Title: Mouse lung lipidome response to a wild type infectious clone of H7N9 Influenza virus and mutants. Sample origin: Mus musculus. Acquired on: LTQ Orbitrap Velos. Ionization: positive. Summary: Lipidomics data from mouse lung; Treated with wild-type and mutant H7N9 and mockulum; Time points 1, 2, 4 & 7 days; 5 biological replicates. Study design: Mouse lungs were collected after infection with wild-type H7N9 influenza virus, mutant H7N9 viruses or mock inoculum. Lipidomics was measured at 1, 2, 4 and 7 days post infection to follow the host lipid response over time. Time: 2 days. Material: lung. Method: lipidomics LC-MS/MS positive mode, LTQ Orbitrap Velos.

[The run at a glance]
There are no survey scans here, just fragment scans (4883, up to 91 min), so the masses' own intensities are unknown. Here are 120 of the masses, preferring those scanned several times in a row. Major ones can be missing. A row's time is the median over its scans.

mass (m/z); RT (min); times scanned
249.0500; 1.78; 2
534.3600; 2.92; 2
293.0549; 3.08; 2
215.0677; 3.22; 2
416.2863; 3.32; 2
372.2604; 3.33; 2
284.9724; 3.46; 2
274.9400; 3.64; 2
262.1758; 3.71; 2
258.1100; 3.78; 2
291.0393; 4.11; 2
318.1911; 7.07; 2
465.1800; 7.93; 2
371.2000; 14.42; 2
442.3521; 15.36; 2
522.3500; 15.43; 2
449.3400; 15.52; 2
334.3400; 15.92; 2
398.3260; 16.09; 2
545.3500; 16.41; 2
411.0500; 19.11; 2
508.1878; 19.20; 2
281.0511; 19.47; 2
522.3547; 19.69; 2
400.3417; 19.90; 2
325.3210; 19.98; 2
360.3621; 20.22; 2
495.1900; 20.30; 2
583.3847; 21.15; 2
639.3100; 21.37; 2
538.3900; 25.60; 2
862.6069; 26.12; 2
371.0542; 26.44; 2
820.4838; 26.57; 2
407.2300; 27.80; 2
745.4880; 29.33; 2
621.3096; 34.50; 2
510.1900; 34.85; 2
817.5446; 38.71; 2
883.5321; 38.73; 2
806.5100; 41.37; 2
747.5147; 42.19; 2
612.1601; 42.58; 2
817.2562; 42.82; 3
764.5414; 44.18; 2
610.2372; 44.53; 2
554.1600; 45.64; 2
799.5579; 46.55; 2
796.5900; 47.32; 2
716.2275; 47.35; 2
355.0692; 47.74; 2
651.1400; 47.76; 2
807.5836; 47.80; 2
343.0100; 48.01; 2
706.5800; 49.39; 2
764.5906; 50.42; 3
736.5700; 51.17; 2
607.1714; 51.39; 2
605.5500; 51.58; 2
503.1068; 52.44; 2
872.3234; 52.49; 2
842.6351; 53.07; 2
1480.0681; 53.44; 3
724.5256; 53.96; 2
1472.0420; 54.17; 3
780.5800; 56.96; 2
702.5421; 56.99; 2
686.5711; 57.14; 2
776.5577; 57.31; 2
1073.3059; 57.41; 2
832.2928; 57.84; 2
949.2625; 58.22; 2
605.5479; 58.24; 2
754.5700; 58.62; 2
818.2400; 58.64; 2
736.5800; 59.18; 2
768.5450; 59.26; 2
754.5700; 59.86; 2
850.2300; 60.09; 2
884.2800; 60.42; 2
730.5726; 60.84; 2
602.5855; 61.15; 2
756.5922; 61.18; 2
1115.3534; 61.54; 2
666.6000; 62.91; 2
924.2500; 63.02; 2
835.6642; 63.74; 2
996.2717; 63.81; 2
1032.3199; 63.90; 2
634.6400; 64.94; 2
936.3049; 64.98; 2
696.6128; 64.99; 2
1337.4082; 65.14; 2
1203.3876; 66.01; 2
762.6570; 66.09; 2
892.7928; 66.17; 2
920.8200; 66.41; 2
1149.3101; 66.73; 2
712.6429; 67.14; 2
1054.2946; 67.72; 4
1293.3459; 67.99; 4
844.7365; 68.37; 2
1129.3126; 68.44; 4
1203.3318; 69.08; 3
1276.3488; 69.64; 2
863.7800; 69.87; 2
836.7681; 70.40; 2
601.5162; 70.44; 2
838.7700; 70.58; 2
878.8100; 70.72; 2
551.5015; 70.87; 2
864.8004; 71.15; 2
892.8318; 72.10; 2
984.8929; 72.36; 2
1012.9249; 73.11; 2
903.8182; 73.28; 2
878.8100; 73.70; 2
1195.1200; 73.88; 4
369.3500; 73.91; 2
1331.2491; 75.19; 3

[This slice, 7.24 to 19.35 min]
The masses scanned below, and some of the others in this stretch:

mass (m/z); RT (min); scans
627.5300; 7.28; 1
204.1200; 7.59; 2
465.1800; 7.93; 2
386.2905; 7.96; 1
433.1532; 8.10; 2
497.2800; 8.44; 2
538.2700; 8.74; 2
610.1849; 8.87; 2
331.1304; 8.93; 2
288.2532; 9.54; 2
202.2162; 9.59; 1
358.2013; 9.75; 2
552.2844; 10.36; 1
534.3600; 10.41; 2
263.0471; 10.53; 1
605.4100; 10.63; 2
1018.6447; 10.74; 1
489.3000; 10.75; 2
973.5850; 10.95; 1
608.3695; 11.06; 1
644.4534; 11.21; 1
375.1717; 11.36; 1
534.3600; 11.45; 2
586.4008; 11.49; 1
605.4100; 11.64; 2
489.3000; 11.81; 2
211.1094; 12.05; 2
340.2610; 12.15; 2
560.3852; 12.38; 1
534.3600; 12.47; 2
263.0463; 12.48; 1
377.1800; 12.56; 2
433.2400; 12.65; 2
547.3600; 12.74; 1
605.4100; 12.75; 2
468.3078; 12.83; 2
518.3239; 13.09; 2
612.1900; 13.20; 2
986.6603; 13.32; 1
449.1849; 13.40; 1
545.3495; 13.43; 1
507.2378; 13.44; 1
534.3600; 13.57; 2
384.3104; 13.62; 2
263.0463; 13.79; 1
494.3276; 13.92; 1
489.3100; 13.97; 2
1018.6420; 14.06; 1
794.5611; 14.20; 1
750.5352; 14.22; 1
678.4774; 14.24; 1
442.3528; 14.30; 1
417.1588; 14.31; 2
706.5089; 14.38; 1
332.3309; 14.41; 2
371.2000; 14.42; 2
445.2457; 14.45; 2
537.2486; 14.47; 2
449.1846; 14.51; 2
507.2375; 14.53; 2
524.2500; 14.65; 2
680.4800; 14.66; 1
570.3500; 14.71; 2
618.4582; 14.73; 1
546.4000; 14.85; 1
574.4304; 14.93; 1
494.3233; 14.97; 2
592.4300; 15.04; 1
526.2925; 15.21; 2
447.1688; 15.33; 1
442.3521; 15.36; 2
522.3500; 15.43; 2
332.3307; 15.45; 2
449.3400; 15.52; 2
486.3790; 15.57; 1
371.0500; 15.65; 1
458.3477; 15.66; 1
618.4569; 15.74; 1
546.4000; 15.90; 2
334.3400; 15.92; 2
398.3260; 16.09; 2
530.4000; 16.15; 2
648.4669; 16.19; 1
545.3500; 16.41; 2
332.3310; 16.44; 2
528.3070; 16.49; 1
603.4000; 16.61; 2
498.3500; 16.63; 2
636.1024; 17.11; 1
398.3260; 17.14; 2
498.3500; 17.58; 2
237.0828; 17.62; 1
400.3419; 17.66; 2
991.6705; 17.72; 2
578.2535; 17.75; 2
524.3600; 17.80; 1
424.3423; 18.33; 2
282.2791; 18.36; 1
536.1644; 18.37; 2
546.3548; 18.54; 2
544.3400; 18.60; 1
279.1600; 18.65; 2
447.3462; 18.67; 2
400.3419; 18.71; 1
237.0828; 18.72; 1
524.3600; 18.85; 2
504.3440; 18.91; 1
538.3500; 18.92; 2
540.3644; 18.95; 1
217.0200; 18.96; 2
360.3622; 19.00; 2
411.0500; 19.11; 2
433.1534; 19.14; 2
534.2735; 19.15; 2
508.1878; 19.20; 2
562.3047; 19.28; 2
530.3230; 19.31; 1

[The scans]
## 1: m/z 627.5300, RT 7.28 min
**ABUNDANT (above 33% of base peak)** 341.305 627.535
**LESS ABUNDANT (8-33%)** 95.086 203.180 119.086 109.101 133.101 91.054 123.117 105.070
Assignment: Tentative composition C39H72NaO4+. Another ion of the same compound would help confirm this.
Annotated peaks: 91.054 C7H7+; 95.086 C7H11+; 105.070 C8H9+; 109.101 C8H13+; 119.086 C9H11+; 123.117 C9H15+; 133.101 C10H13+; 203.180 C15H23+; 341.305 C21H41O3+; 627.535 C39H72NaO4+ (precursor)

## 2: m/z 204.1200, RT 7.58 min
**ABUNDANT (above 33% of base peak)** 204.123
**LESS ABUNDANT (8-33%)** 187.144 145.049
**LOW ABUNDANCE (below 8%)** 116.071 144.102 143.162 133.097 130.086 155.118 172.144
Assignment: Composition C9H18NO4+; not identified further.

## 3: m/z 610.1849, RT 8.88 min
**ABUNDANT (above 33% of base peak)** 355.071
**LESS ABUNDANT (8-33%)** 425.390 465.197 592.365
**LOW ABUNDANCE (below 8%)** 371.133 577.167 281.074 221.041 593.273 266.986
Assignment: Reads as siloxane background ion. A better scan would help confirm this.

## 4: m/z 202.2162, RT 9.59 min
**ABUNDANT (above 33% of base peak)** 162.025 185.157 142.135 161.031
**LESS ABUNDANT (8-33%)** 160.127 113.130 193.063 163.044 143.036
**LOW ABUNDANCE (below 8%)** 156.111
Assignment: Tentative composition C12H28NO+. Much of the strong signal is not assigned to this ion.

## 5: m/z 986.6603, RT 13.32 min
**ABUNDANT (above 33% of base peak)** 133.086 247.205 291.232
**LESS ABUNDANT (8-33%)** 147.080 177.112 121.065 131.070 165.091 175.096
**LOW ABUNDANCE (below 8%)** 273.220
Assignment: Tentatively CCCCCCCCCc1ccc(OCCOCCOCCOCCOCCOCCOCCOCCOCCOCCOCCOCCOCCOCCOCCOCCOCCO)cc1 (C49H92O18, [M+NH4]+).
Annotated peaks: 121.065 C8H9O+; 131.070 C6H11O3+; 133.086 C6H13O3+; 147.080 C10H11O+; 165.091 C10H13O2+; 175.096 C8H15O4+; 177.112 C8H17O4+; 247.205 C17H27O+; 291.232 C19H31O2+
Structure candidates for C49H92O18 [M+NH4]+, most likely first: CCCCCCCCCc1ccc(OCCOCCOCCOCCOCCOCCOCCOCCOCCOCCOCCOCCOCCOCCOCCOCCOCCO)cc1: 58%; none of these: 42%

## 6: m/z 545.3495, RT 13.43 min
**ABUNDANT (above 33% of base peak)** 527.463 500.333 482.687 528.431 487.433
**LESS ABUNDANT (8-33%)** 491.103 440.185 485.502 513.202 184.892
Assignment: Tentative composition C31H50N2O4P+. Another ion of the same compound would help confirm this. Much of the strong signal is not assigned to this ion.

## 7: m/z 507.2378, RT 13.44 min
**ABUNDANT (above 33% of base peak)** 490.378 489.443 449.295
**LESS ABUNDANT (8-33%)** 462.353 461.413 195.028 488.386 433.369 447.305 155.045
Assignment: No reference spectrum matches. No formula scored well. By mass alone: 155.045 C6H7N2O3+.

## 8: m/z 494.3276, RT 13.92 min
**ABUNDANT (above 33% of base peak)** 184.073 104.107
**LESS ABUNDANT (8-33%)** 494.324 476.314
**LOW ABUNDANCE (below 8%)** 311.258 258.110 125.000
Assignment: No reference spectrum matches. Tentative formulas, best first: C31H44NO4+, score 0.66. If C31H44NO4+: assigned product ions: 476.314 C31H42NO3+, 311.258 C19H35O3+, 104.107 C5H14NO+.

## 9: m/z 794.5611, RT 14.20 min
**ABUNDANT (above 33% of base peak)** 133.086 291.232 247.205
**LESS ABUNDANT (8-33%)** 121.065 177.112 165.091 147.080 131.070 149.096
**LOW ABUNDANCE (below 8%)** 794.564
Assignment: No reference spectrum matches. No formula scored well. By mass alone: 149.096 C10H13O+, 133.086 C6H13O3+, 131.070 C6H11O3+, 121.065 C8H9O+.

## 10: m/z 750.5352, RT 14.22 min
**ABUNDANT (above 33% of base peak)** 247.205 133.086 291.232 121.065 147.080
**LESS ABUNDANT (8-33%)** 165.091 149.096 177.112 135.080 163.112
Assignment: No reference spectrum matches. Tentative formulas, best first: C39H76NO12+, score 0.67. If C39H76NO12+: fragments: 291.232 C19H31O2+, 247.205 C17H27O+, 177.112 C8H17O4+, 165.091 C10H13O2+, 163.112 C11H15O+, 149.096 C10H13O+, 147.080 C10H11O+, 135.080 C9H11O+, 133.086 C6H13O3+, 121.065 C8H9O+.

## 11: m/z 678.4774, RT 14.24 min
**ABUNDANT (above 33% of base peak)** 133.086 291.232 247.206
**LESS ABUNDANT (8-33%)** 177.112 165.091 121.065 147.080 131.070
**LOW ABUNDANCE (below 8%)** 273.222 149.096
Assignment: Tentatively CCCCCCCCCc1ccc(OCCOCCOCCOCCOCCOCCOCCOCCOCCOCCO)cc1 or a related isomer (C35H64O11, [M+NH4]+). Likely class: Phenol ethers.
Annotated peaks: 121.065 C8H9O+; 131.070 C6H11O3+; 133.086 C6H13O3+; 147.080 C10H11O+; 149.096 C10H13O+; 165.091 C10H13O2+; 177.112 C8H17O4+; 247.206 C17H27O+; 273.222 C19H29O+; 291.232 C19H31O2+
Structure candidates for C35H64O11 [M+NH4]+, most likely first: CCCCCCCCCc1ccc(OCCOCCOCCOCCOCCOCCOCCOCCOCCOCCO)cc1: 18%; CC(C)CC(C)CC(C)c1ccc(OCCOCCOCCOCCOCCOCCOCCOCCOCCOCCO)cc1: 6%; CCC(C)CCC(CC)c1ccc(OCCOCCOCCOCCOCCOCCOCCOCCOCCOCCO)cc1: 6%; CCCCCCC(C)(C)c1ccc(OCCOCCOCCOCCOCCOCCOCCOCCOCCOCCO)cc1: 4%; CC(C)CCCCCCc1ccc(OCCOCCOCCOCCOCCOCCOCCOCCOCCOCCO)cc1: 3%; none of these: 63%

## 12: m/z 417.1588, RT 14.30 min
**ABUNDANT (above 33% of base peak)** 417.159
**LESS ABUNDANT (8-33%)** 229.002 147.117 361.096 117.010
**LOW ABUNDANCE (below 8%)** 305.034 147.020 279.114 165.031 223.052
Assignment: Tentatively CC(C)(C)c1ccc(OP2OCC3(COP(O)OC3)CO2)c(C(C)(C)C)c1 or a related isomer (C19H30O6P2, [M+H]+).
Annotated peaks: 147.020 C5H8O3P+; 147.117 C11H15+; 223.052 C11H12O3P+ (C8H19O3P lost); 229.002 C5H11O6P2+ (C14H20 lost); 279.114 C15H20O3P+ (C4H11O3P lost); 305.034 C11H15O6P2+ (C8H16 lost); 361.096 C15H23O6P2+ (C4H8 lost); 417.159 C19H31O6P2+ (precursor)
Structure candidates for C19H30O6P2 [M+H]+, most likely first: CC(C)(C)c1ccc(OP2OCC3(COP(O)OC3)CO2)c(C(C)(C)C)c1: 35%; none of these: 65%

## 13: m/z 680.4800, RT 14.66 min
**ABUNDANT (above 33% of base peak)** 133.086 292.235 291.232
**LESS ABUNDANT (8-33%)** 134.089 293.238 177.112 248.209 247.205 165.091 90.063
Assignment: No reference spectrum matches. No formula scored well. By mass alone: 133.086 C6H13O3+.

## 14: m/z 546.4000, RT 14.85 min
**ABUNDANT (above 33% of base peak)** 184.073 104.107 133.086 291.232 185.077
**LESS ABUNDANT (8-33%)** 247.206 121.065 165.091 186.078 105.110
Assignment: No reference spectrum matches. No formula scored well. By mass alone: 133.086 C6H13O3+, 121.065 C8H9O+, 104.107 C5H14NO+.

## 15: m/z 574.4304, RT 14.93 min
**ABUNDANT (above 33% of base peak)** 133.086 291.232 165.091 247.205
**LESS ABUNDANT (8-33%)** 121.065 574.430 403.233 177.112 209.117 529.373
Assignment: Tentative composition C31H60NO8+.
Annotated peaks: 121.065 C8H9O+; 165.091 C10H13O2+; 209.117 C12H17O3+; 247.205 C17H27O+; 291.232 C19H31O2+; 403.233 C20H35O8+ (C11H25N lost); 529.373 C29H53O8+ (C2H7N lost); 574.430 C31H60NO8+ (precursor)

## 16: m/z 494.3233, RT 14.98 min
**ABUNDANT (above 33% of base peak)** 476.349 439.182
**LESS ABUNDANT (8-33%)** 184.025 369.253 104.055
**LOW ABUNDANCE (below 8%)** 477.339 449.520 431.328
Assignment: Tentative composition C24H49NO7P+. Much of the strong signal is not assigned to this ion.

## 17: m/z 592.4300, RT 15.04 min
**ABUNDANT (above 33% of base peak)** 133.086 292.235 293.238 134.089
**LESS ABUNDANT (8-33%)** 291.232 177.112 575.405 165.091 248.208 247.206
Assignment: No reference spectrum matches. No formula scored well. Losses from the precursor: NH3 to 575.405. By mass alone: 133.086 C6H13O3+.

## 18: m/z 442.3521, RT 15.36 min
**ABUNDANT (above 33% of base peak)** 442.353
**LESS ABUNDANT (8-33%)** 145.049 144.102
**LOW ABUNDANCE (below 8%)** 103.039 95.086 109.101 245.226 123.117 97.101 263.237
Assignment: Tentative composition C25H48NO5+.
Annotated peaks: 95.086 C7H11+; 97.101 C7H13+; 103.039 C4H7O3+; 109.101 C8H13+; 123.117 C9H15+; 144.102 C7H14NO2+; 145.049 C6H9O4+; 263.237 C18H31O+ (C7H17NO4 lost); 442.353 C25H48NO5+ (precursor)

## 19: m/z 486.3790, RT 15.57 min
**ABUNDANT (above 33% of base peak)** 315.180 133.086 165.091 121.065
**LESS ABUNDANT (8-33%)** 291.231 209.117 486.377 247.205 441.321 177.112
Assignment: C27H52NO6+; most likely C27H48O6 as [M+NH4]+. No structure assigned. Likely class: Benzene and substituted derivatives.
Annotated peaks: 121.065 C8H9O+; 165.091 C10H13O2+; 209.117 C12H17O3+; 247.205 C17H27O+; 315.180 C16H27O6+ (C11H25N lost); 441.321 C25H45O6+ (C2H7N lost); 486.377 C27H52NO6+ (precursor)

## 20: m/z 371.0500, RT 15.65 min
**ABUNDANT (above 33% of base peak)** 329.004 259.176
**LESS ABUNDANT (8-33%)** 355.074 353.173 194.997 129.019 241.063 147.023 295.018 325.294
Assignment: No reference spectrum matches. No formula scored well. Losses from the precursor: C3H6 to 329.004. By mass alone: 129.019 C5H5O4+.

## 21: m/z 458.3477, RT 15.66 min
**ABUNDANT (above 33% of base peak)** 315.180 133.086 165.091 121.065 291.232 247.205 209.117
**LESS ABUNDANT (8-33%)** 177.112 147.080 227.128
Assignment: Tentatively CCCCCCC(C)(C)c1ccc(OCCOCCOCCOCCOCCO)cc1 or a related isomer (C25H44O6, [M+NH4]+). Likely class: Benzene and substituted derivatives.
Annotated peaks: 121.065 C8H9O+; 147.080 C10H11O+; 165.091 C10H13O2+; 209.117 C12H17O3+; 227.128 C12H19O4+; 247.205 C17H27O+; 315.180 C16H27O6+ (C9H21N lost)
Structure candidates for C25H44O6 [M+NH4]+, most likely first: CCCCCCC(C)(C)c1ccc(OCCOCCOCCOCCOCCO)cc1: 26%; CCCCCCCCCc1ccc(OCCOCCOCCOCCOCCO)cc1: 11%; CCCCCC(C)(CC)c1ccc(OCCOCCOCCOCCOCCO)cc1: 4%; CCC(C)CCC(CC)c1ccc(OCCOCCOCCOCCOCCO)cc1: 4%; none of these: 55%

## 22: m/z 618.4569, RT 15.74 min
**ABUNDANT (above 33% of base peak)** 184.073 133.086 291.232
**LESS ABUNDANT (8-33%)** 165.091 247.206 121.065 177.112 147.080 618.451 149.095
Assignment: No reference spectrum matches. No formula scored well. By mass alone: 133.086 C6H13O3+, 121.065 C8H9O+.

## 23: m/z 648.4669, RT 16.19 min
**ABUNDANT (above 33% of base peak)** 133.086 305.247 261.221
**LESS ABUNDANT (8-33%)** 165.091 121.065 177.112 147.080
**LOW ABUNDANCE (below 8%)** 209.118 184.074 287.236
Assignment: C34H66NO10+; most likely C34H62O10 as [M+NH4]+. No structure assigned.
Annotated peaks: 121.065 C8H9O+; 147.080 C10H11O+; 165.091 C10H13O2+; 209.118 C12H17O3+; 261.221 C18H29O+; 287.236 C20H31O+; 305.247 C20H33O2+
Structure candidates for C34H62O10 [M+NH4]+, most likely first: CCCCCCCCCCc1ccc(OCCOCCOCCOCCOCCOCCOCCOCCOCCO)cc1 (in silico): 15%; none of these: 85%

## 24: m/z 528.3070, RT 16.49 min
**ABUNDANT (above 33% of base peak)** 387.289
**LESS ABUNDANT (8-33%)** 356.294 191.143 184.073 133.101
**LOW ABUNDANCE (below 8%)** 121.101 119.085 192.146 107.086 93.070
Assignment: Composition C27H47NO7P+; not identified further. Likely class: Glycerophospholipids.
Annotated peaks: 93.070 C7H9+; 107.086 C8H11+; 119.085 C9H11+; 121.101 C9H13+; 133.101 C10H13+; 184.073 C5H15NO4P+; 191.143 C13H19O+; 356.294 C24H38NO+ (C3H9O6P lost); 387.289 C25H39O3+ (C2H8NO4P lost)

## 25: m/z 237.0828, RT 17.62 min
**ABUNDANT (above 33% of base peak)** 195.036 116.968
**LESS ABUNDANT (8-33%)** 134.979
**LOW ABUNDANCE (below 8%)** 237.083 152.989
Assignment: Reads as inorganic or metal-containing ion.

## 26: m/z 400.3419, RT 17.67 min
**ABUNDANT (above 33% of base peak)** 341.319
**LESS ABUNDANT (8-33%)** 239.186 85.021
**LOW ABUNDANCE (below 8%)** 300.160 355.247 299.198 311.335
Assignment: Tentative composition C23H46NO4+. Much of the strong signal is not assigned to this ion.

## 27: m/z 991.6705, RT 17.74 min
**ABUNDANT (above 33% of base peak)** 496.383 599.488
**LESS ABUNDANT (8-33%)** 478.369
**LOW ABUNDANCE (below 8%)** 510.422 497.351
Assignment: Composition C48H101N2O14P2+; not identified further. A better scan would help confirm this.
Annotated peaks: 478.369 C32H48NO2+

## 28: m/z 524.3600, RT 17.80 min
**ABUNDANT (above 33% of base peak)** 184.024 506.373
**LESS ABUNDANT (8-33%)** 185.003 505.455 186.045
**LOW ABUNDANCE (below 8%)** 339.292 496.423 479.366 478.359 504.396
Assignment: Tentative composition C26H53NO7P+. What was isolated is the M+2 isotope of that ion.

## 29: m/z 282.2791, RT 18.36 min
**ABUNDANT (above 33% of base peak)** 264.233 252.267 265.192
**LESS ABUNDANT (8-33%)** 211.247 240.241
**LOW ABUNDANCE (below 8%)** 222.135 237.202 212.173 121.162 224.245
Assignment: Tentative composition C18H36NO+. Much of the strong signal is not assigned to this ion.

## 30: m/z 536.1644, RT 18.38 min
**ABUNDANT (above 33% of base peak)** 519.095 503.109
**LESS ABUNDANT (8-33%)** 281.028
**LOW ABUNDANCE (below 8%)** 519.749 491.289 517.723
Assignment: Reads as siloxane background ion. A better scan would help confirm this.

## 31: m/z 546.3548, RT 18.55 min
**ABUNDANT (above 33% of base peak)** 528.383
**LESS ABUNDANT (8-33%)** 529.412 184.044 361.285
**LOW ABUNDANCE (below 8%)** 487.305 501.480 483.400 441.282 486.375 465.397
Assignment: Composition C28H53NO7P+; not identified further. A better scan would help confirm this. Much of the strong signal is not assigned to this ion.

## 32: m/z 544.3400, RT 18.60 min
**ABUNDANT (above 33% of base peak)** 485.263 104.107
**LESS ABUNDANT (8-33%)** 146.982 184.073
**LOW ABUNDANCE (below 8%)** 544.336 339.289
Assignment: C26H52NNaO7P+; most likely C26H52NO7P as [M+Na]+. No structure assigned.
Annotated peaks: 104.107 C5H14NO+; 146.982 C2H5NaO4P+; 339.289 C21H39O3+; 485.263 C23H43NaO7P+ (C3H9N lost); 544.336 C26H52NNaO7P+ (precursor)

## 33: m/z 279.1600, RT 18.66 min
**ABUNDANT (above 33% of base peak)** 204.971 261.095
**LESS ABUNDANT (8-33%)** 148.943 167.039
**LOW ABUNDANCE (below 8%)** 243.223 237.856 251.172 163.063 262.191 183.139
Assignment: Composition C16H23O4+; not identified further. A better scan would help confirm this. Much of the strong signal is not assigned to this ion.

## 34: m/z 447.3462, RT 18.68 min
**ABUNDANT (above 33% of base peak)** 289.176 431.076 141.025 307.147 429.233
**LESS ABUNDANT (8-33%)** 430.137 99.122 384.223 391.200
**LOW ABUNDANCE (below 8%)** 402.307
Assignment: Tentative composition C28H47O4+. Much of the strong signal is not assigned to this ion.

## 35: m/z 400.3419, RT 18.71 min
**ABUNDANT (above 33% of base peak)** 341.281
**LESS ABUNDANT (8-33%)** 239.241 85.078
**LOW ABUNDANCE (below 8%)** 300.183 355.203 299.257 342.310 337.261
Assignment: Tentative composition C23H46NO4+. A better scan would help confirm this. Much of the strong signal is not assigned to this ion.

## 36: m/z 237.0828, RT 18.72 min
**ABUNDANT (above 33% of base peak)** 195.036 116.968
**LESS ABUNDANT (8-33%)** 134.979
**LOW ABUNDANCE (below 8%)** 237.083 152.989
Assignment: Reads as inorganic or metal-containing ion.

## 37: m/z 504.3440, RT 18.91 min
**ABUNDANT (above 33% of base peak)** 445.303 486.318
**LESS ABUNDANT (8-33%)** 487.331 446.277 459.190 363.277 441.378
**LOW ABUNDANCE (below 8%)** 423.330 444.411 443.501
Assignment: Composition C26H51NO6P+; not identified further. A better scan would help confirm this.

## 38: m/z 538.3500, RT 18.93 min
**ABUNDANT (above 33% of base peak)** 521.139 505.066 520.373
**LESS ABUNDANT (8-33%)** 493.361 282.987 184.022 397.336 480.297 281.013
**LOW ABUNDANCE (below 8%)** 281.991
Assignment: Tentative composition C26H53NO8P+. Much of the strong signal is not assigned to this ion.

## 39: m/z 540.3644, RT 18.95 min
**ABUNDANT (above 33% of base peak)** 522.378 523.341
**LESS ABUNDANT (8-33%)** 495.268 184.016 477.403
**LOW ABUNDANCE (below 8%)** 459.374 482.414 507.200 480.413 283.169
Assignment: Composition C26H55NO8P+; not identified further. A better scan would help confirm this. Much of the strong signal is not assigned to this ion.

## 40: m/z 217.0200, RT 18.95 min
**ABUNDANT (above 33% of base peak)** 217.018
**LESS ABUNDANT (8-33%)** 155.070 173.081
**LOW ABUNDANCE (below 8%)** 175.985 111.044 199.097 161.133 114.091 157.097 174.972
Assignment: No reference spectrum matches. No formula scored well.

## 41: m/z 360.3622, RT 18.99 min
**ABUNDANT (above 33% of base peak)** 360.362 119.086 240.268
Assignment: Composition C25H46N+; not identified further. Likely class: Benzene and substituted derivatives.
Annotated peaks: 119.086 C9H11+; 240.268 C16H34N+ (C9H12 lost); 360.362 C25H46N+ (precursor)

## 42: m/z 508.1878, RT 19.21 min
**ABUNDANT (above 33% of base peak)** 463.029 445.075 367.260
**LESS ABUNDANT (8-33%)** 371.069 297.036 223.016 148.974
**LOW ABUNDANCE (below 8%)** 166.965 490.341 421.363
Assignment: Reads as siloxane background ion. A better scan would help confirm this.

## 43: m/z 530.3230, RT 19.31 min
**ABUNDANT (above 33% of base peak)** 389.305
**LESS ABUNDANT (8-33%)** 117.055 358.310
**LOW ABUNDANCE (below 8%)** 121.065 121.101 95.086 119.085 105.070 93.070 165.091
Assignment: Lipid: LPE 22:4 (C27H48NO7P, [M+H]+).
Annotated peaks: 93.070 C7H9+; 95.086 C7H11+; 105.070 C8H9+; 117.055 C5H9O3+; 119.085 C9H11+; 121.065 C8H9O+; 121.101 C9H13+; 165.091 C10H13O2+; 358.310 C24H40NO+ (C3H9O6P lost); 389.305 C25H41O3+ (C2H8NO4P lost)

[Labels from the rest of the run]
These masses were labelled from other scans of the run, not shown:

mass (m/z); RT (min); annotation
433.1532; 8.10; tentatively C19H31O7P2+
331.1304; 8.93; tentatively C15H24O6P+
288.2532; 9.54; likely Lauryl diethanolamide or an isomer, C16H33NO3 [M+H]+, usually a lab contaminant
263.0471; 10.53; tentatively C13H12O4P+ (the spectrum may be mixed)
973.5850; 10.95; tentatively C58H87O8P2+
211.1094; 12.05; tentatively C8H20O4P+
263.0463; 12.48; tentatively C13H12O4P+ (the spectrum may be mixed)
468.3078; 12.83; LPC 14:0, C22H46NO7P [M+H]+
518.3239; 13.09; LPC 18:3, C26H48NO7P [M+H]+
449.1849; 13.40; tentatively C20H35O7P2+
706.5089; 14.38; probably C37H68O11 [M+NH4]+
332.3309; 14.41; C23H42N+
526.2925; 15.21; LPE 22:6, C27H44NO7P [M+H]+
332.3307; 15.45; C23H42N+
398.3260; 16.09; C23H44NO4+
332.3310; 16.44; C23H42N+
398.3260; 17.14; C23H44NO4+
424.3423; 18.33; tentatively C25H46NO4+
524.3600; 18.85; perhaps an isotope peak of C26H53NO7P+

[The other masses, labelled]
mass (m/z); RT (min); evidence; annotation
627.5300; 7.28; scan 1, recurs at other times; tentatively C39H72NaO4+ (perhaps background, or a peak's tail)
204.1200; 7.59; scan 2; probably C9H18NO4+
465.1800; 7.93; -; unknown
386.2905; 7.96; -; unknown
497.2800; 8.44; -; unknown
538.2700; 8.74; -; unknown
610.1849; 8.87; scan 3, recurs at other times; probably a siloxane background ion (perhaps background, or a peak's tail)
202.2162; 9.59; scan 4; tentatively C12H28NO+ (the spectrum may be mixed)
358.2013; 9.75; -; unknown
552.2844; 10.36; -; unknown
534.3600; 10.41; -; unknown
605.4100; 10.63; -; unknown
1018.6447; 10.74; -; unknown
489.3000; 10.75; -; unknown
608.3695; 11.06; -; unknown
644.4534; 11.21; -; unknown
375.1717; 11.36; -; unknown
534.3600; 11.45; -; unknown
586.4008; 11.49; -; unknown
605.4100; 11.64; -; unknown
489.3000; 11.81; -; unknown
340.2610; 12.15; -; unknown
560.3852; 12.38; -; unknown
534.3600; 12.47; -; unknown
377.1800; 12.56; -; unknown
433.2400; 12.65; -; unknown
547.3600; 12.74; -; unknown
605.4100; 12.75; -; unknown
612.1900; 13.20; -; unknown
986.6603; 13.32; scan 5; tentatively CCCCCCCCCc1ccc(OCCOCCOCCOCCOCCOCCOCCOCCOCCOCCOCCOCCOCCOCCOCCOCCOCCO)cc1, C49H92O18 [M+NH4]+, usually a lab contaminant
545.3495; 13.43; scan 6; tentatively C31H50N2O4P+ (the spectrum may be mixed)
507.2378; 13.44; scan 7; unknown
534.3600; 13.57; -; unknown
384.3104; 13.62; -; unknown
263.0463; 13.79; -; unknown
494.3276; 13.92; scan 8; unknown
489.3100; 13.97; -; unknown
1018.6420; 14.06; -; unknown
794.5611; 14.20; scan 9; unknown
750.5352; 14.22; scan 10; unknown
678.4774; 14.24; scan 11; tentatively CCCCCCCCCc1ccc(OCCOCCOCCOCCOCCOCCOCCOCCOCCOCCO)cc1 or an isomer, C35H64O11 [M+NH4]+, usually a lab contaminant
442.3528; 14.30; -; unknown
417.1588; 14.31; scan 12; tentatively CC(C)(C)c1ccc(OP2OCC3(COP(O)OC3)CO2)c(C(C)(C)C)c1 or an isomer, C19H30O6P2 [M+H]+, usually a lab contaminant
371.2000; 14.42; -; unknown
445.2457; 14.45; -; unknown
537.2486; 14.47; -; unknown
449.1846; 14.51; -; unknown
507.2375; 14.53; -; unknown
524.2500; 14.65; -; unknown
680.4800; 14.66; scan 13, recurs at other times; unknown (perhaps background, or a peak's tail)
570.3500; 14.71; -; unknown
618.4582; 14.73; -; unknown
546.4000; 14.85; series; probably an ethoxylated polymer, in a series 44.026 Da apart in neutral mass
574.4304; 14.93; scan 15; tentatively C31H60NO8+
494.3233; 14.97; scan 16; tentatively C24H49NO7P+ (the spectrum may be mixed)
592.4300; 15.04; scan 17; unknown
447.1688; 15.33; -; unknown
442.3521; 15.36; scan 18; tentatively C25H48NO5+
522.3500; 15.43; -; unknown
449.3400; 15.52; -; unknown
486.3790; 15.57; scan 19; probably C27H48O6 [M+NH4]+
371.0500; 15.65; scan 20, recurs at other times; unknown (perhaps background, or a peak's tail)
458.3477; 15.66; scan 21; tentatively CCCCCCC(C)(C)c1ccc(OCCOCCOCCOCCOCCO)cc1 or an isomer, C25H44O6 [M+NH4]+, usually a lab contaminant
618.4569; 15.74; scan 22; unknown
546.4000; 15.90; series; probably an ethoxylated polymer, in a series 44.026 Da apart in neutral mass
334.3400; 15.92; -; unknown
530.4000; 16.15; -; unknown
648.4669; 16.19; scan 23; probably C34H62O10 [M+NH4]+
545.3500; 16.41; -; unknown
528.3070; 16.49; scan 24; C27H47NO7P+
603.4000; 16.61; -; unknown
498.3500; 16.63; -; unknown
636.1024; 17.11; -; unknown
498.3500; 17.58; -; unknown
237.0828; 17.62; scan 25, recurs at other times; probably an inorganic or metal-containing ion (perhaps background, or a peak's tail)
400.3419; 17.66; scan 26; tentatively C23H46NO4+ (the spectrum may be mixed)
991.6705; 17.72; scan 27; probably C48H101N2O14P2+
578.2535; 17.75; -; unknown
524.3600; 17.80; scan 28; perhaps an isotope peak of C26H53NO7P+
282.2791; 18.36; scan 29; tentatively C18H36NO+ (the spectrum may be mixed)
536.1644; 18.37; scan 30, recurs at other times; probably a siloxane background ion (perhaps background, or a peak's tail)
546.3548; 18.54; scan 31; probably C28H53NO7P+ (the spectrum may be mixed)
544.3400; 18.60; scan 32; probably C26H52NO7P [M+Na]+
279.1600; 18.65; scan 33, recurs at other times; probably C16H23O4+ (the spectrum may be mixed) (perhaps background, or a peak's tail)
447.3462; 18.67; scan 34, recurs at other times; tentatively C28H47O4+ (the spectrum may be mixed) (perhaps background, or a peak's tail)
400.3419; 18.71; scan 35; tentatively C23H46NO4+ (the spectrum may be mixed)
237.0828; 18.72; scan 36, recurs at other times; probably an inorganic or metal-containing ion (perhaps background, or a peak's tail)
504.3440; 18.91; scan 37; probably C26H51NO6P+
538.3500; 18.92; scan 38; tentatively C26H53NO8P+ (the spectrum may be mixed)
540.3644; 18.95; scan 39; probably C26H55NO8P+ (the spectrum may be mixed)
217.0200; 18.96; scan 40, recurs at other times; unknown (perhaps background, or a peak's tail)
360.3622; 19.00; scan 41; C25H46N+
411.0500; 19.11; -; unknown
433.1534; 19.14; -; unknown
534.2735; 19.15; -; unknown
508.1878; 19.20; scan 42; probably a siloxane background ion
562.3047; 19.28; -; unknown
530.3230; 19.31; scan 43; LPE 22:4, C27H48NO7P [M+H]+